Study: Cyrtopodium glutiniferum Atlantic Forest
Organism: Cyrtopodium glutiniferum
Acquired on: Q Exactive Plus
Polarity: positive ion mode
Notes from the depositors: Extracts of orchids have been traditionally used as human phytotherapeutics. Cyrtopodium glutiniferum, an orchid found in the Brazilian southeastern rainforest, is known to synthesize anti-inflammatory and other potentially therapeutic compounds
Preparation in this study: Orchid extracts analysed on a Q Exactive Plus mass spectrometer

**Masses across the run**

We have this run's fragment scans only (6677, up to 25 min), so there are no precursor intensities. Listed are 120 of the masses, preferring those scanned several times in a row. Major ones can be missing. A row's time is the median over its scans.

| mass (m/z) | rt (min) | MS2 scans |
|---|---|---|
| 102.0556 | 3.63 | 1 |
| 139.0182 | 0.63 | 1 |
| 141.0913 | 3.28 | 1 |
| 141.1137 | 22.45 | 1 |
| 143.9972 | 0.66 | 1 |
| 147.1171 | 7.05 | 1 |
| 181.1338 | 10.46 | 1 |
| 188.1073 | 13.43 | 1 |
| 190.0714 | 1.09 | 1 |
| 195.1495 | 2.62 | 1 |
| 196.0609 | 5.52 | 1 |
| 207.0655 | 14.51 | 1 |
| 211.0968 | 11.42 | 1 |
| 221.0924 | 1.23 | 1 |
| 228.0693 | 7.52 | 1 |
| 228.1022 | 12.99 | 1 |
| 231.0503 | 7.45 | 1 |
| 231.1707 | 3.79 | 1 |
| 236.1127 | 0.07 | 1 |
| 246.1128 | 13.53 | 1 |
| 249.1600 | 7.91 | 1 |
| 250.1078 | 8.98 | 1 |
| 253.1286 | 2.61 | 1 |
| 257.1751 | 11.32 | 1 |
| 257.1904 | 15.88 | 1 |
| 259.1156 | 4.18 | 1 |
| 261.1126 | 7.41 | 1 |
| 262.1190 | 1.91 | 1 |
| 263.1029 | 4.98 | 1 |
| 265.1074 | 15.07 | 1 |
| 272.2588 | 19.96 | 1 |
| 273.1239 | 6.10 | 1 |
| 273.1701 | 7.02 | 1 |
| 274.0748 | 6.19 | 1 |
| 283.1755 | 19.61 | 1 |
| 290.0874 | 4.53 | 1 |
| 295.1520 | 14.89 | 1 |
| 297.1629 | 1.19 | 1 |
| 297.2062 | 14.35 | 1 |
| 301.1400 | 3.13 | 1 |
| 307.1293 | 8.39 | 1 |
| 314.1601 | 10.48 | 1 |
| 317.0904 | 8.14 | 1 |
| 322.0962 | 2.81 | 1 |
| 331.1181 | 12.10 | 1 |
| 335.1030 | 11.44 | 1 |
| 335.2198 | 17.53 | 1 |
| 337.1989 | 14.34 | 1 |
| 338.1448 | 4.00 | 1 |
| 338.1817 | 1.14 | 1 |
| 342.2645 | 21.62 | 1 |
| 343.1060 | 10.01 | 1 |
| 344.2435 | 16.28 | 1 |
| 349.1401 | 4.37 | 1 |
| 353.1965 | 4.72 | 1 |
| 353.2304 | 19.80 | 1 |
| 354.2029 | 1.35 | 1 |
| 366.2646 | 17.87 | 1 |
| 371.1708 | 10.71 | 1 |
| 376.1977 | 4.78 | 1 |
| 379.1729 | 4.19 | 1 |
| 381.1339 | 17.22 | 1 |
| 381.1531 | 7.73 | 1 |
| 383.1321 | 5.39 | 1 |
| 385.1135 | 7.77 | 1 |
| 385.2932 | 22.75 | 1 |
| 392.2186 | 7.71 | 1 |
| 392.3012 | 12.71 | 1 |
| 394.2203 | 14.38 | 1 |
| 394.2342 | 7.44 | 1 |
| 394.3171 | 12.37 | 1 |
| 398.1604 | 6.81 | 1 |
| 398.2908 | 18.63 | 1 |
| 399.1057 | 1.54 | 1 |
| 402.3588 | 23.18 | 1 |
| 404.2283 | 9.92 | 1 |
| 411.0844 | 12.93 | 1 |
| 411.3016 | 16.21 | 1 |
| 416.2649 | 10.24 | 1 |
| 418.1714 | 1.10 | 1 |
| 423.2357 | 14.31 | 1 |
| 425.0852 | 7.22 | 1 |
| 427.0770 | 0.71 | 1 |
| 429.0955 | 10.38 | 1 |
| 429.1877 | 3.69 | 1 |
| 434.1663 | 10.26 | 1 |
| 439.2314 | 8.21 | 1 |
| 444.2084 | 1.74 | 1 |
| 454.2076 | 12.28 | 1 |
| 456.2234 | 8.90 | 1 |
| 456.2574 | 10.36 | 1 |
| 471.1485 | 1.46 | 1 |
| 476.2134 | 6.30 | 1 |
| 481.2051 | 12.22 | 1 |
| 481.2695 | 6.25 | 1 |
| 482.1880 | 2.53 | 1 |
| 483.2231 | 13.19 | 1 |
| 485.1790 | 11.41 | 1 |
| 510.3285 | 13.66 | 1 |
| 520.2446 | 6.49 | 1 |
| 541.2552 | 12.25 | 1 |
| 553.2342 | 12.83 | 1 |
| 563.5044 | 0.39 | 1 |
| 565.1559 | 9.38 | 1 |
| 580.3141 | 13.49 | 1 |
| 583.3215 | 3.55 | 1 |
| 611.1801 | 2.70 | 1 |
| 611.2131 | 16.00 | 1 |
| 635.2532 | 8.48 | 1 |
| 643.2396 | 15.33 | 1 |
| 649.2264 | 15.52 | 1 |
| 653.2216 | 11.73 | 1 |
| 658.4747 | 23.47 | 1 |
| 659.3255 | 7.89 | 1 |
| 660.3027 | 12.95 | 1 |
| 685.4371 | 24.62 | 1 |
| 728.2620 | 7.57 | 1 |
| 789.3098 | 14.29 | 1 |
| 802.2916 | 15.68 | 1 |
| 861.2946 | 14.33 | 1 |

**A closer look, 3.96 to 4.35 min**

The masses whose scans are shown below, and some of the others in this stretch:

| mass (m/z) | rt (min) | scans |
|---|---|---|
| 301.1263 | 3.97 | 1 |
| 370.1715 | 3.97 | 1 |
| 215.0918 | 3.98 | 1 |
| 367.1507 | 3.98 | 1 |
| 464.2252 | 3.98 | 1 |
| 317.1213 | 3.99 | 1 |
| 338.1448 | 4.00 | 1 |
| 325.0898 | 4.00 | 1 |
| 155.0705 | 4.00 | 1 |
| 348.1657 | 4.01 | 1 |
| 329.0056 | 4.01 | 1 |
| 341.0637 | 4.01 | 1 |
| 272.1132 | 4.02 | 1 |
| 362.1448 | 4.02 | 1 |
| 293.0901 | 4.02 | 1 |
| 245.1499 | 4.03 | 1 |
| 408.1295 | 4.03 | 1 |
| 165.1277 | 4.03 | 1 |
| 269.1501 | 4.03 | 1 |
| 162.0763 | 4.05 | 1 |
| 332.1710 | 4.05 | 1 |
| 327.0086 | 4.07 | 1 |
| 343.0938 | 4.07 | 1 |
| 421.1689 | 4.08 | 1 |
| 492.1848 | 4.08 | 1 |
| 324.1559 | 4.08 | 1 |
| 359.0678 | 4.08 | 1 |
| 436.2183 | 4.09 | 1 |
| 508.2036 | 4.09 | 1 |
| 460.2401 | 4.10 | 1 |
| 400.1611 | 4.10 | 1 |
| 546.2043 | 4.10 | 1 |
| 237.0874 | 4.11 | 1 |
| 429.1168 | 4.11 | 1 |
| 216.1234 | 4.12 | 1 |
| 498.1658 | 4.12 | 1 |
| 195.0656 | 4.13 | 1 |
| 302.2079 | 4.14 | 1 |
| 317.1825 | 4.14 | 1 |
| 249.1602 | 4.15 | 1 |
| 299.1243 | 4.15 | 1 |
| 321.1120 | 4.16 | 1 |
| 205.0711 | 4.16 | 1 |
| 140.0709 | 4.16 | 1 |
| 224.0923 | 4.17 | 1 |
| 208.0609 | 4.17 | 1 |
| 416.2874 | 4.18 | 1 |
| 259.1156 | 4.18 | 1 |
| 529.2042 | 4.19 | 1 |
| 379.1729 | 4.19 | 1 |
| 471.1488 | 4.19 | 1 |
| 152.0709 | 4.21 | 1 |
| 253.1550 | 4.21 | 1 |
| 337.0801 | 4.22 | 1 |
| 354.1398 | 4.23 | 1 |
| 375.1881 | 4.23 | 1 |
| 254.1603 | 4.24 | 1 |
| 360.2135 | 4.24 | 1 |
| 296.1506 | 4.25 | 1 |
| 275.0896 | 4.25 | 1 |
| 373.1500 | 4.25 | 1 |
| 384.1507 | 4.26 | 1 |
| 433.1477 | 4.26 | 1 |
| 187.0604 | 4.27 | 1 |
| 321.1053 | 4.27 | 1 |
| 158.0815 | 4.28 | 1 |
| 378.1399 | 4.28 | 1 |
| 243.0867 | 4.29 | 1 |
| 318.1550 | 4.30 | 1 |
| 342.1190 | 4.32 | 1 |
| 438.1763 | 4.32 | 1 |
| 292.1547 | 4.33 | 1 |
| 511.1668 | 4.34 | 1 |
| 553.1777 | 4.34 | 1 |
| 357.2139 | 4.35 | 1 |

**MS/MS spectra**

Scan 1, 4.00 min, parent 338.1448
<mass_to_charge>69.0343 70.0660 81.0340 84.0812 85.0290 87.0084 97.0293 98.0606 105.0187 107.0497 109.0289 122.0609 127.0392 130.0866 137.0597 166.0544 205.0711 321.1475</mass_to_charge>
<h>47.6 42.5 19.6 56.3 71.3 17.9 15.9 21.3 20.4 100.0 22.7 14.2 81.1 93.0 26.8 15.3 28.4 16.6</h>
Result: Low-mass fragments fit 130.0866 C6H12NO2+, 127.0392 C6H7O3+, 122.0609 C7H8NO+, 109.0289 C6H5O2+, 107.0497 C7H7O+, 105.0187 C3H5O4+, 98.0606 C5H8NO+, 97.0293 C5H5O2+, 87.0084 C3H3O3+, 85.0290 C4H5O2+, 84.0812 C5H10N+, 81.0340 C5H5O+, 70.0660 C4H8N+, 69.0343 C4H5O+. Possible markers: 84.0812 (lysine or pipecolate immonium), 70.0660 (proline immonium). No formula scored well. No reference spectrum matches.

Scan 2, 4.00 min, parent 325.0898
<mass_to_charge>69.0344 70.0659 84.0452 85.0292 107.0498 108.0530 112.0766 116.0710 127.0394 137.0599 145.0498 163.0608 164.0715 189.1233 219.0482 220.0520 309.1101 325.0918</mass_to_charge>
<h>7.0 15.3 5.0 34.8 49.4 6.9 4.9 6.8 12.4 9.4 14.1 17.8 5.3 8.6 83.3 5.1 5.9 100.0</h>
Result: Low-mass fragments fit 163.0608 C6H11O5+, 127.0394 C6H7O3+, 116.0710 C5H10NO2+, 112.0766 C6H10NO+, 107.0498 C7H7O+, 85.0292 C4H5O2+, 84.0452 C4H6NO+, 70.0659 C4H8N+. Possible markers: 163.0608 (hexose oxonium), 70.0659 (proline immonium). No formula scored well. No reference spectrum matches.

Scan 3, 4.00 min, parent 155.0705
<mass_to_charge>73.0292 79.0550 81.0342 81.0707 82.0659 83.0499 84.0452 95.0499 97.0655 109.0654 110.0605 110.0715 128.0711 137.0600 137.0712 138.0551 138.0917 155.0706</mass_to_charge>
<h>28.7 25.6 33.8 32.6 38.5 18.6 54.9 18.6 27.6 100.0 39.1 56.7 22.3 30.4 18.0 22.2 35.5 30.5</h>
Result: Ion formula probably C8H11O3+.
Annotated peaks: m/z 73.0292 C3H5O2+ | m/z 79.0550 C6H7+ | m/z 81.0342 C5H5O+ | m/z 81.0707 C6H9+ | m/z 83.0499 C5H7O+ | m/z 95.0499 C6H7O+ | m/z 97.0655 C6H9O+ | m/z 109.0654 C7H9O+ | m/z 137.0600 C8H9O2+ | m/z 155.0706 precursor

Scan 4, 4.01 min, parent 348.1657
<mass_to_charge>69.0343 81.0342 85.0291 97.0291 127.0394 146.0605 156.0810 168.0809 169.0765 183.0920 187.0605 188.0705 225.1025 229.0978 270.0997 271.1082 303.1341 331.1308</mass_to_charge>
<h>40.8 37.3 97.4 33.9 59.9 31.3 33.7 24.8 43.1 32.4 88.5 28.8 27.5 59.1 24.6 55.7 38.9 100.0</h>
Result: Ion formula probably C15H26NO8+.
Annotated peaks: m/z 69.0343 C4H5O+ | m/z 81.0342 C5H5O+ | m/z 85.0291 C4H5O2+ | m/z 97.0291 C5H5O2+ | m/z 127.0394 C6H7O3+ | m/z 156.0810 C11H10N+ | m/z 168.0809 C12H10N+ | m/z 187.0605 C8H11O5+ | m/z 270.0997 C12H16NO6+

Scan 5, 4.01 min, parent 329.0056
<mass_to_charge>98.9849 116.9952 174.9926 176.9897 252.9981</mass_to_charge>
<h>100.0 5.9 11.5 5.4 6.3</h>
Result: Ion formula probably C9H19Cl3O4P+. The selected precursor is its M+2 isotope peak.

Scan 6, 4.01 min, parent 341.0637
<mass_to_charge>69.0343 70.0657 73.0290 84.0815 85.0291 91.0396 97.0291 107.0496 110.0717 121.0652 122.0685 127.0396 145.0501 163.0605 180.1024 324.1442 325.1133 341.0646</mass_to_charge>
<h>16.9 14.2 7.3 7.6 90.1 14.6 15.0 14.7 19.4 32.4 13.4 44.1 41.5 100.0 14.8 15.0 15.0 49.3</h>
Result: Low-mass fragments fit 145.0501 C6H9O4+, 127.0396 C6H7O3+, 121.0652 C8H9O+, 110.0717 C5H8N3+, 107.0496 C7H7O+, 97.0291 C5H5O2+, 91.0396 C3H7O3+, 85.0291 C4H5O2+, 84.0815 C5H10N+, 73.0290 C3H5O2+, 70.0657 C4H8N+, 69.0343 C4H5O+. Possible markers: 110.0717 (histidine immonium). No formula scored well. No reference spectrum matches.

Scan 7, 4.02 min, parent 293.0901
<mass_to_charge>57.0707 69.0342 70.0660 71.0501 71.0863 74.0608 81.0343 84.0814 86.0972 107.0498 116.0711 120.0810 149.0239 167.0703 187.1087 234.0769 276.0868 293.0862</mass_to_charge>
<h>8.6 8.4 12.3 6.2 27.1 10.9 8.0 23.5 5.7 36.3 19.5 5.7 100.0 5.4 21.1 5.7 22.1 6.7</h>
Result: Ion formula probably C12H18KN2O4+. Another ion of the same compound would help confirm this.
Annotated peaks: m/z 57.0707 C4H9+ | m/z 69.0342 C4H5O+ | m/z 70.0660 C4H8N+ | m/z 71.0501 C4H7O+ | m/z 71.0863 C5H11+ | m/z 74.0608 C3H8NO+ | m/z 81.0343 C5H5O+ | m/z 84.0814 C5H10N+ | m/z 86.0972 C5H12N+ | m/z 107.0498 C7H7O+ | m/z 116.0711 C5H10NO2+ | m/z 120.0810 C8H10N+ | m/z 149.0239 C8H5O3+ | m/z 167.0703 C9H11O3+ | m/z 187.1087 C8H15N2O3+

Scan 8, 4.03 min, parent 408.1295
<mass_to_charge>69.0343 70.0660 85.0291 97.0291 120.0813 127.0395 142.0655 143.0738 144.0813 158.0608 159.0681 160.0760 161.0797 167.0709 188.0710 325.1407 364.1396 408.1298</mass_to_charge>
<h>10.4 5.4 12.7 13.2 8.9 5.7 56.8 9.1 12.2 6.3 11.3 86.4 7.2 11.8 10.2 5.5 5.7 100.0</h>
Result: C19H22NO9+; most likely C19H21NO9 as [M+H]+. No structure assigned.
Annotated peaks: m/z 69.0343 C4H5O+ | m/z 70.0660 C4H8N+ | m/z 85.0291 C4H5O2+ | m/z 97.0291 C5H5O2+ | m/z 120.0813 C8H10N+ | m/z 127.0395 C6H7O3+ | m/z 142.0655 C10H8N+ | m/z 143.0738 C10H9N+• | m/z 144.0813 C10H10N+ | m/z 158.0608 C10H8NO+ | m/z 159.0681 C10H9NO+• | m/z 160.0760 C10H10NO+ | m/z 167.0709 C9H11O3+ | m/z 188.0710 C11H10NO2+ | m/z 408.1298 precursor

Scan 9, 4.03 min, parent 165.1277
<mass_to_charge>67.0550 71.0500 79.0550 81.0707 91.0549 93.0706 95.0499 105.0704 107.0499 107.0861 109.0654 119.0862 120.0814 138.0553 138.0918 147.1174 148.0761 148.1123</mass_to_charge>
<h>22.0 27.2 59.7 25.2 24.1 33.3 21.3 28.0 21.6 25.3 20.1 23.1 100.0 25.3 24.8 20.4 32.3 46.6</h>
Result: Neutral losses: H2O to 147.1174, C2H6O to 119.0862, C4H8 to 109.0654. Low-mass fragments fit 147.1174 C11H15+, 120.0814 C8H10N+, 119.0862 C9H11+, 109.0654 C7H9O+, 107.0861 C8H11+, 107.0499 C7H7O+, 105.0704 C8H9+, 95.0499 C6H7O+, 93.0706 C7H9+, 91.0549 C7H7+, 81.0707 C6H9+, 79.0550 C6H7+, 71.0500 C4H7O+, 67.0550 C5H7+. Possible markers: 120.0814 (phenylalanine immonium), 91.0549 (benzyl or tropylium). No formula scored well. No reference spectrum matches.

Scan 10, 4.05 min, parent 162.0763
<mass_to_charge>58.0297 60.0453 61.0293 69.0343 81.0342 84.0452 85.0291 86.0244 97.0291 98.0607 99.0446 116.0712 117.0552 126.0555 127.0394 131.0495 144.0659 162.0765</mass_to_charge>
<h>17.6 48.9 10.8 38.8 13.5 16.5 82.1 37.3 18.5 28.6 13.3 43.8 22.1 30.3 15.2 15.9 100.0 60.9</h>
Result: Composition C6H12NO4+; not identified further.
Annotated peaks: m/z 58.0297 C2H4NO+ | m/z 60.0453 C2H6NO+ | m/z 61.0293 C2H5O2+ | m/z 69.0343 C4H5O+ | m/z 81.0342 C5H5O+ | m/z 84.0452 C4H6NO+ | m/z 85.0291 C4H5O2+ | m/z 86.0244 C3H4NO2+ | m/z 97.0291 C5H5O2+ | m/z 98.0607 C5H8NO+ | m/z 99.0446 C5H7O2+ | m/z 116.0712 C5H10NO2+ | m/z 117.0552 C5H9O3+ | m/z 126.0555 C6H8NO2+ | m/z 127.0394 C6H7O3+ | m/z 144.0659 C6H10NO3+ | m/z 162.0765 precursor
Candidates, with the chance of each: 2-amino-3,4,5,6-tetrahydroxyhexanal, NC(C=O)C(O)C(O)C(O)CO as [M+H-H2O]+, p=0.11 | Glucosamine, NC1C(O)OC(CO)C(O)C1O as [M+H-H2O]+, p=0.05 | 3-amino-2,3-dideoxy-scyllo-inosose, NC1CC(=O)C(O)C(O)C1O as [M+H]+, p=0.03 | none of these, p=0.81

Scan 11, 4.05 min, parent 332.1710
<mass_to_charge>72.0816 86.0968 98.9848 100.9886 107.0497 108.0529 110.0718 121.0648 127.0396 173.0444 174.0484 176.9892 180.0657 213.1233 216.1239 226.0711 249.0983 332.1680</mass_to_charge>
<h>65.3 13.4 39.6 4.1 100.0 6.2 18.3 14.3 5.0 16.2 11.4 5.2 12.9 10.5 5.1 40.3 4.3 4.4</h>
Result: Low-mass fragments fit 127.0396 C6H7O3+, 110.0718 C5H8N3+, 107.0497 C7H7O+, 86.0968 C5H12N+, 72.0816 C4H10N+. Possible markers: 110.0718 (histidine immonium). No formula scored well. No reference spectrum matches.

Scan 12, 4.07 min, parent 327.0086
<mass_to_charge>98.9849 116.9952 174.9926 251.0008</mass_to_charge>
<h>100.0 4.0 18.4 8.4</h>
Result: Ion formula probably C9H19Cl3O4P+.

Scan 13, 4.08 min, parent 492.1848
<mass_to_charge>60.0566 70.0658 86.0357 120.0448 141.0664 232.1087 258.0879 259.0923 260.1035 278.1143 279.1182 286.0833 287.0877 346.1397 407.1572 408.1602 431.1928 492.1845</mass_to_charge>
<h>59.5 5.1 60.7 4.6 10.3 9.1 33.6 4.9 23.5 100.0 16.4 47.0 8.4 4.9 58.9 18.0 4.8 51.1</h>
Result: Low-mass fragments fit 141.0664 C6H9N2O2+, 70.0658 C4H8N+. No formula scored well. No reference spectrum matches.

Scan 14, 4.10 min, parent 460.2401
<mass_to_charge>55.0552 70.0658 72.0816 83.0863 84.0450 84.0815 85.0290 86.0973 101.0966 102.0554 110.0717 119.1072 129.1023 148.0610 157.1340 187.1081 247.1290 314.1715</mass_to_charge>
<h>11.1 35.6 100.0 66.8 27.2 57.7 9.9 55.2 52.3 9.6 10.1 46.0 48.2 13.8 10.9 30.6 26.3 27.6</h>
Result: Ion formula probably C19H34N5O8+. The call may need more than this one scan.
Annotated peaks: m/z 55.0552 C4H7+ | m/z 70.0658 C4H8N+ | m/z 72.0816 C4H10N+ | m/z 83.0863 C6H11+ | m/z 84.0450 C4H6NO+ | m/z 84.0815 C5H10N+ | m/z 85.0290 C4H5O2+ | m/z 86.0973 C5H12N+ | m/z 101.0966 C6H13O+ | m/z 102.0554 C4H8NO2+ | m/z 110.0717 C5H8N3+ | m/z 119.1072 C6H15O2+ | m/z 129.1023 C6H13N2O+ | m/z 148.0610 C5H10NO4+ | m/z 157.1340 C8H17N2O+ | m/z 187.1081 C8H15N2O3+

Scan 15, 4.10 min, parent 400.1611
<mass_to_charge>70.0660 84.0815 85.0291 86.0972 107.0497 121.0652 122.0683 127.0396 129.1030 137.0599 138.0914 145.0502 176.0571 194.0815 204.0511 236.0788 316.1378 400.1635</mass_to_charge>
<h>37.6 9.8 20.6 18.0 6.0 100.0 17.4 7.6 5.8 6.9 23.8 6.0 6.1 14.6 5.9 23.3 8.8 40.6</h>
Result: Ion formula probably C18H26NO9+.
Annotated peaks: m/z 70.0660 C4H8N+ | m/z 84.0815 C5H10N+ | m/z 85.0291 C4H5O2+ | m/z 86.0972 C5H12N+ | m/z 107.0497 C7H7O+ | m/z 121.0652 C8H9O+ | m/z 127.0396 C6H7O3+ | m/z 137.0599 C8H9O2+ | m/z 138.0914 C8H12NO+ | m/z 145.0502 C6H9O4+ | m/z 176.0571 C6H10NO5+ | m/z 194.0815 C10H12NO3+ | m/z 204.0511 C7H10NO6+ | m/z 236.0788 C8H14NO7+ | m/z 400.1635 precursor

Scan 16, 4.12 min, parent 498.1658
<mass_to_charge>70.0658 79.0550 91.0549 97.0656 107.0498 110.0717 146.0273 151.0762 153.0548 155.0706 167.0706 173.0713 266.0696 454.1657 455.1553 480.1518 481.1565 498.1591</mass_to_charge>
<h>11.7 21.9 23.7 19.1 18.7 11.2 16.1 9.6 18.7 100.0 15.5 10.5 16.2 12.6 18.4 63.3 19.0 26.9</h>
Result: Low-mass fragments fit 151.0762 C9H11O2+, 110.0717 C5H8N3+, 107.0498 C7H7O+, 97.0656 C6H9O+, 91.0549 C7H7+, 79.0550 C6H7+, 70.0658 C4H8N+. Possible markers: 91.0549 (benzyl or tropylium). No formula scored well. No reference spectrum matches.

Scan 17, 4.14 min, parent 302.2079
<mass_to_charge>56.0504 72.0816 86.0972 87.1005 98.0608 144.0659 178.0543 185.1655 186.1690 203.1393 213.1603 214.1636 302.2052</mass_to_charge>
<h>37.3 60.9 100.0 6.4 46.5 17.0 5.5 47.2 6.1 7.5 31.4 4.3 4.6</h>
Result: [M+H]+ of C14H27N3O4; a weak lead is Ile-Val-Ala, CCC(C)C(N)C(=O)NC(C(=O)NC(C)C(=O)O)C(C)C or something close to it.
Annotated peaks: m/z 56.0504 C3H6N+ | m/z 72.0816 C4H10N+ | m/z 86.0972 C5H12N+ | m/z 98.0608 C5H8NO+ | m/z 144.0659 C6H10NO3+ | m/z 185.1655 C10H21N2O+ | m/z 203.1393 C9H19N2O3+ | m/z 213.1603 C11H21N2O2+
Candidates for C14H27N3O4 [M+H]+, with the chance of each: Ile-Val-Ala, CCC(C)C(N)C(=O)NC(C(=O)NC(C)C(=O)O)C(C)C, p=0.16 | Val-Ile-Ala, CCC(C)C(NC(=O)C(N)C(C)C)C(=O)NC(C)C(=O)O, p=0.04 | Leu-Val-Ala, CC(C)CC(N)C(=O)NC(C(=O)NC(C)C(=O)O)C(C)C, p=0.03 | none of these, p=0.77

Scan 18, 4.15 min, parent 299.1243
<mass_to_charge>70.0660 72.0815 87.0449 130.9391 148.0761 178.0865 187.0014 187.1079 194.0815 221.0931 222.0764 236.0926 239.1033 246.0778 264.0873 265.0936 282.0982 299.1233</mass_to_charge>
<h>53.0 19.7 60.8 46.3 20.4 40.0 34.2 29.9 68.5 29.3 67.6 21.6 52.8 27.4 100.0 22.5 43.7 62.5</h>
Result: Neutral losses: NH3 to 282.0982, H2O + NH3 to 264.0873, C2H4O2 to 239.1033. Low-mass fragments fit 148.0761 C9H10NO+, 87.0449 C4H7O2+, 72.0815 C4H10N+, 70.0660 C4H8N+. Possible markers: 70.0660 (proline immonium). No formula scored well. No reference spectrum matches.

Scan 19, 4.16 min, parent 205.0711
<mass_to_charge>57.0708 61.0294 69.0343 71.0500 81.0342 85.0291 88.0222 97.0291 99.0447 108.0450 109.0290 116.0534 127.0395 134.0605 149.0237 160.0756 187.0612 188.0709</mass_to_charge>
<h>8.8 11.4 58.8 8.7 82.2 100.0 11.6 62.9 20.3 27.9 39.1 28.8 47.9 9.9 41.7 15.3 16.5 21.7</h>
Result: Composition C8H13O6+; not identified further.
Annotated peaks: m/z 57.0708 C4H9+ | m/z 61.0294 C2H5O2+ | m/z 69.0343 C4H5O+ | m/z 71.0500 C4H7O+ | m/z 81.0342 C5H5O+ | m/z 85.0291 C4H5O2+ | m/z 97.0291 C5H5O2+ | m/z 99.0447 C5H7O2+ | m/z 109.0290 C6H5O2+ | m/z 127.0395 C6H7O3+ | m/z 187.0612 C8H11O5+

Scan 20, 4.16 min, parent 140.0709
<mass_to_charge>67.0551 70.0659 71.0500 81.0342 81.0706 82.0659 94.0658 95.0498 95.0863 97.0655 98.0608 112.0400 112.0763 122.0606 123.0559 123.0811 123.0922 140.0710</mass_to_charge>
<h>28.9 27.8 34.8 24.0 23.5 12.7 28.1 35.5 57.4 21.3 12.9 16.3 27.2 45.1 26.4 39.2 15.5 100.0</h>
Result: Composition C7H10NO2+; not identified further.
Annotated peaks: m/z 67.0551 C5H7+ | m/z 70.0659 C4H8N+ | m/z 71.0500 C4H7O+ | m/z 81.0342 C5H5O+ | m/z 81.0706 C6H9+ | m/z 82.0659 C5H8N+ | m/z 94.0658 C6H8N+ | m/z 95.0498 C6H7O+ | m/z 97.0655 C6H9O+ | m/z 98.0608 C5H8NO+ | m/z 112.0400 C5H6NO2+ | m/z 112.0763 C6H10NO+ | m/z 122.0606 C7H8NO+ | m/z 140.0710 precursor

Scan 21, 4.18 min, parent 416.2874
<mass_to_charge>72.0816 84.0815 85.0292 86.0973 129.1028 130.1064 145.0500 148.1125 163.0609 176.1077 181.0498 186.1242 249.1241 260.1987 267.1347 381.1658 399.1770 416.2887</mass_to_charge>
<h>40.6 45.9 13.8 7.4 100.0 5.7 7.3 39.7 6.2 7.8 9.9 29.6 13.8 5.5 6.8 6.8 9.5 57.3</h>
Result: Low-mass fragments fit 163.0609 C6H11O5+, 148.1125 C10H14N+, 129.1028 C6H13N2O+, 86.0973 C5H12N+, 85.0292 C4H5O2+, 84.0815 C5H10N+, 72.0816 C4H10N+. Possible markers: 84.0815 (lysine or pipecolate immonium). Tentative formulas, best first: C19H38N5O5+, score 0.35. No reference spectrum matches.

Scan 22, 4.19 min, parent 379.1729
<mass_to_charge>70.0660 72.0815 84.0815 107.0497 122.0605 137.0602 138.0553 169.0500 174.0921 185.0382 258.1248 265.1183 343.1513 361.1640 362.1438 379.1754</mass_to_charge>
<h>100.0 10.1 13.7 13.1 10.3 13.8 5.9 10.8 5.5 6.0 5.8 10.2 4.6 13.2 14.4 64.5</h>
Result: Neutral losses: H2O to 361.1640. Low-mass fragments fit 138.0553 C7H8NO2+, 122.0605 C7H8NO+, 107.0497 C7H7O+, 84.0815 C5H10N+, 72.0815 C4H10N+, 70.0660 C4H8N+. Possible markers: 70.0660 (proline immonium). No formula scored well. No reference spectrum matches.

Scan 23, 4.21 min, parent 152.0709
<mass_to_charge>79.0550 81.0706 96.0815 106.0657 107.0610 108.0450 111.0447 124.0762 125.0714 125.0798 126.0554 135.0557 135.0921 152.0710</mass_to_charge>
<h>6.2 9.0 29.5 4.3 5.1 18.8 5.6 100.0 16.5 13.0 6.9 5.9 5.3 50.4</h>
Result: Composition C8H10NO2+; not identified further.
Annotated peaks: m/z 79.0550 C6H7+ | m/z 81.0706 C6H9+ | m/z 96.0815 C6H10N+ | m/z 106.0657 C7H8N+ | m/z 108.0450 C6H6NO+ | m/z 111.0447 C6H7O2+ | m/z 124.0762 C7H10NO+ | m/z 126.0554 C6H8NO2+ | m/z 152.0710 precursor

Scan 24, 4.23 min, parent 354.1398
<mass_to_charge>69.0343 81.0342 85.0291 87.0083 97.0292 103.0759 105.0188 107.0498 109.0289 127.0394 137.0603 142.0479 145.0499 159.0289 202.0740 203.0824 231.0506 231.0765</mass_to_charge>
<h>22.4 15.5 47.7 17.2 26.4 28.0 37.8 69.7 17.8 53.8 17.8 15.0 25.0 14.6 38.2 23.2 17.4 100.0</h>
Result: C13H24NO10+; most likely C13H20O10 as [M+NH4]+. No structure assigned.
Annotated peaks: m/z 69.0343 C4H5O+ | m/z 81.0342 C5H5O+ | m/z 85.0291 C4H5O2+ | m/z 87.0083 C3H3O3+ | m/z 97.0292 C5H5O2+ | m/z 103.0759 C5H11O2+ | m/z 105.0188 C3H5O4+ | m/z 107.0498 C7H7O+ | m/z 109.0289 C6H5O2+ | m/z 127.0394 C6H7O3+ | m/z 137.0603 C8H9O2+ | m/z 145.0499 C6H9O4+ | m/z 159.0289 C6H7O5+

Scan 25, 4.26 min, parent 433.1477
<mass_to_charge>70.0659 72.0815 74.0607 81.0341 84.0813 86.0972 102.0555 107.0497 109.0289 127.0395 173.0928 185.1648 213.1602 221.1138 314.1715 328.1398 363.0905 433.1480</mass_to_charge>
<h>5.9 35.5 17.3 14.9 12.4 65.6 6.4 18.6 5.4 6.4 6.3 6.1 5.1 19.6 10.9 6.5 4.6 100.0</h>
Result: Low-mass fragments fit 173.0928 C7H13N2O3+, 127.0395 C6H7O3+, 109.0289 C6H5O2+, 107.0497 C7H7O+, 102.0555 C4H8NO2+, 86.0972 C5H12N+, 84.0813 C5H10N+, 81.0341 C5H5O+, 74.0607 C3H8NO+, 72.0815 C4H10N+, 70.0659 C4H8N+. Possible markers: 86.0972 (leucine or isoleucine immonium), 84.0813 (lysine or pipecolate immonium). Tentative formulas, best first: C18H21N6O7+, score 0.31. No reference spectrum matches.

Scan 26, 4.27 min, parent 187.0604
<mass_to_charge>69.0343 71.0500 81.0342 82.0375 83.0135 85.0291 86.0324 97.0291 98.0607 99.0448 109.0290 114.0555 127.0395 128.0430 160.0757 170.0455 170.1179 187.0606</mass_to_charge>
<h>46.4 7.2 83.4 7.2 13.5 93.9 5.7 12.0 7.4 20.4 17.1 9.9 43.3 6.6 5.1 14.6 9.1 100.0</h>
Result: Composition C8H11O5+; not identified further.
Annotated peaks: m/z 69.0343 C4H5O+ | m/z 71.0500 C4H7O+ | m/z 81.0342 C5H5O+ | m/z 83.0135 C4H3O2+ | m/z 85.0291 C4H5O2+ | m/z 97.0291 C5H5O2+ | m/z 99.0448 C5H7O2+ | m/z 109.0290 C6H5O2+ | m/z 127.0395 C6H7O3+ | m/z 187.0606 precursor

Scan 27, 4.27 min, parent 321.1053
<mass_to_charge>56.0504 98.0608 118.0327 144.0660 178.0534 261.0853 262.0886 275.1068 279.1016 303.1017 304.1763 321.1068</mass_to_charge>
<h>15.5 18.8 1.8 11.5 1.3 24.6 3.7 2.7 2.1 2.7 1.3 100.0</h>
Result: Neutral losses: C2H4O2 to 261.0853. Low-mass fragments fit 144.0660 C6H10NO3+, 98.0608 C5H8NO+. No formula scored well. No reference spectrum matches.

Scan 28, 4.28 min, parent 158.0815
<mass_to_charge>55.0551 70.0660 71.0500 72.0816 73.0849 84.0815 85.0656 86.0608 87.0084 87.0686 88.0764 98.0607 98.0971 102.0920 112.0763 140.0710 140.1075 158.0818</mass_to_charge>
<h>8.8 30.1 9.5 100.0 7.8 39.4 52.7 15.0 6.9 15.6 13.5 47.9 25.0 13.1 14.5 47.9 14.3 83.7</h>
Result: C7H12NO3+; most likely C7H11NO3 as [M+H]+. No structure assigned.
Annotated peaks: m/z 55.0551 C4H7+ | m/z 70.0660 C4H8N+ | m/z 71.0500 C4H7O+ | m/z 72.0816 C4H10N+ | m/z 84.0815 C5H10N+ | m/z 85.0656 C5H9O+ | m/z 86.0608 C4H8NO+ | m/z 87.0084 C3H3O3+ | m/z 88.0764 C4H10NO+ | m/z 98.0607 C5H8NO+ | m/z 102.0920 C5H12NO+ | m/z 112.0763 C6H10NO+ | m/z 140.0710 C7H10NO2+ | m/z 158.0818 precursor

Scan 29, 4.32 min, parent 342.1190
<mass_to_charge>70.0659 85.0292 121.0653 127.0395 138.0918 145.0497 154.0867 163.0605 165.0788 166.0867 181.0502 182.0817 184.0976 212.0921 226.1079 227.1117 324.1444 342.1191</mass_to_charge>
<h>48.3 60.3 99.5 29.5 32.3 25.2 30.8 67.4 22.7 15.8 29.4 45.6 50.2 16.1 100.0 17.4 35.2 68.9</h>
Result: C15H20NO8+; most likely C15H19NO8 as [M+H]+. No structure assigned.
Annotated peaks: m/z 70.0659 C4H8N+ | m/z 85.0292 C4H5O2+ | m/z 121.0653 C8H9O+ | m/z 127.0395 C6H7O3+ | m/z 138.0918 C8H12NO+ | m/z 145.0497 C6H9O4+ | m/z 154.0867 C8H12NO2+ | m/z 163.0605 C6H11O5+ | m/z 165.0788 C9H11NO2+• | m/z 166.0867 C9H12NO2+ | m/z 181.0502 C9H9O4+ | m/z 182.0817 C9H12NO3+ | m/z 184.0976 C9H14NO3+ | m/z 212.0921 C10H14NO4+ | m/z 226.1079 C11H16NO4+ | m/z 342.1191 precursor

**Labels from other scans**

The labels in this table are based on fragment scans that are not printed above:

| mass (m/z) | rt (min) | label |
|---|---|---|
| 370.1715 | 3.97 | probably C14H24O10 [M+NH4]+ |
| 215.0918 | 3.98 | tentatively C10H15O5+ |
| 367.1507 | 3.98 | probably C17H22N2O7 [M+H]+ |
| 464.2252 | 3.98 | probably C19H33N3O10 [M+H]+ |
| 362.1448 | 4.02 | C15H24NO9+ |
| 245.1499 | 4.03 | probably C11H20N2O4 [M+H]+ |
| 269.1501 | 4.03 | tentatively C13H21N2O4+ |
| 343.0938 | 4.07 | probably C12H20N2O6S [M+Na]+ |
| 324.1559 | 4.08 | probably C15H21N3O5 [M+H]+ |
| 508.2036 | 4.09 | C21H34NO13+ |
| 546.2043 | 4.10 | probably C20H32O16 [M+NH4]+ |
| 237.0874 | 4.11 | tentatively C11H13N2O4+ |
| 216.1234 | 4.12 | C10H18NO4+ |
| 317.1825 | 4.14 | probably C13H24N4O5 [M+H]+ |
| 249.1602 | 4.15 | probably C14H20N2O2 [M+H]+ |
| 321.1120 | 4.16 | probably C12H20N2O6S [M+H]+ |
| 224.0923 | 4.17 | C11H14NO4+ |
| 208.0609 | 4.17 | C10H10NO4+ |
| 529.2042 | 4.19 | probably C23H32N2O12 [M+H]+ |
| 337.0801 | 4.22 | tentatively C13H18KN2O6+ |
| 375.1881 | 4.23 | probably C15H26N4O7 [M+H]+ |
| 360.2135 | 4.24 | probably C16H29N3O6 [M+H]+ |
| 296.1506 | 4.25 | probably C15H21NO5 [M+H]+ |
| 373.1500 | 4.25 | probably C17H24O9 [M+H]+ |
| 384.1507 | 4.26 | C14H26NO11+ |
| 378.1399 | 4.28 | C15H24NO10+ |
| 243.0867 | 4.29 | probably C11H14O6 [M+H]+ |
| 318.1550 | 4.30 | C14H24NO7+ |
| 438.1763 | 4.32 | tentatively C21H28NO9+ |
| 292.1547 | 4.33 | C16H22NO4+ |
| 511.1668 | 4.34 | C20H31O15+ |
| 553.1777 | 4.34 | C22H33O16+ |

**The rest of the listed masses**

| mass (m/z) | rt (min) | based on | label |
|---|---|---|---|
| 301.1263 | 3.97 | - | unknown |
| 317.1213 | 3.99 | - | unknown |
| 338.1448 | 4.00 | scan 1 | unknown |
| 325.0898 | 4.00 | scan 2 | unknown |
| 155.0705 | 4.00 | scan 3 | tentatively C8H11O3+ |
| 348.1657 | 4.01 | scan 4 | tentatively C15H26NO8+ |
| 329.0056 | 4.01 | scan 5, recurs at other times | perhaps an isotope peak of C9H19Cl3O4P+ (perhaps background, or a peak's tail) |
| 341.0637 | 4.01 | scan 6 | unknown |
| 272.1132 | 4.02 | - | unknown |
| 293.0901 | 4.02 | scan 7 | tentatively C12H18KN2O4+ |
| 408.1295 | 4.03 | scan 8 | probably C19H21NO9 [M+H]+ |
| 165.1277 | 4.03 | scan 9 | unknown |
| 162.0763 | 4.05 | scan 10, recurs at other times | C6H12NO4+ (perhaps background, or a peak's tail) |
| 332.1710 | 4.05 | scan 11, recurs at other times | unknown (perhaps background, or a peak's tail) |
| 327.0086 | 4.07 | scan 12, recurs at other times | tentatively C9H19Cl3O4P+ (perhaps background, or a peak's tail) |
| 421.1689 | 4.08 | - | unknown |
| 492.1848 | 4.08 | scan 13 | unknown |
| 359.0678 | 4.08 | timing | probably [M+K]+ of the molecule that gives 321.1120 (C12H20N2O6S) |
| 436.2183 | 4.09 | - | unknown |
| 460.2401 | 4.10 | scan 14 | tentatively C19H34N5O8+ |
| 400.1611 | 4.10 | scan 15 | tentatively C18H26NO9+ |
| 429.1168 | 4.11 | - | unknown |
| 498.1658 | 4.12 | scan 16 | unknown |
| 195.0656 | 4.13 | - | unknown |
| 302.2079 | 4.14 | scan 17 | tentatively Ile-Val-Ala or an isomer, C14H27N3O4 [M+H]+ |
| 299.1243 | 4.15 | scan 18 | unknown |
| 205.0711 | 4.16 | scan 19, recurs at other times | C8H13O6+ (perhaps background, or a peak's tail) |
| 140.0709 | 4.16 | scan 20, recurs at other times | C7H10NO2+ (perhaps background, or a peak's tail) |
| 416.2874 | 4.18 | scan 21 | unknown |
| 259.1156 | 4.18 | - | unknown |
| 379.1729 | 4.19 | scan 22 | unknown |
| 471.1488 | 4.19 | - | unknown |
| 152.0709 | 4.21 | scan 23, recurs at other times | C8H10NO2+ (perhaps background, or a peak's tail) |
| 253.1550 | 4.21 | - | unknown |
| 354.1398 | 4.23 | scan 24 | probably C13H20O10 [M+NH4]+ |
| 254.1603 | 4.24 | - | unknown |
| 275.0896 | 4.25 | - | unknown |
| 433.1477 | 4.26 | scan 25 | unknown |
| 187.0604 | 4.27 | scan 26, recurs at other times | C8H11O5+ (perhaps background, or a peak's tail) |
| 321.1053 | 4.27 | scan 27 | unknown |
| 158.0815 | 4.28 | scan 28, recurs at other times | probably C7H11NO3 [M+H]+ (perhaps background, or a peak's tail) |
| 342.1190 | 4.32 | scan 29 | probably C15H19NO8 [M+H]+ |
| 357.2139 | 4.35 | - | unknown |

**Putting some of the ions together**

- At 4.16 min, 2 masses probably come from one molecule, C12H20N2O6S: 321.1120 [M+H]+ and 359.0678 [M+K]+.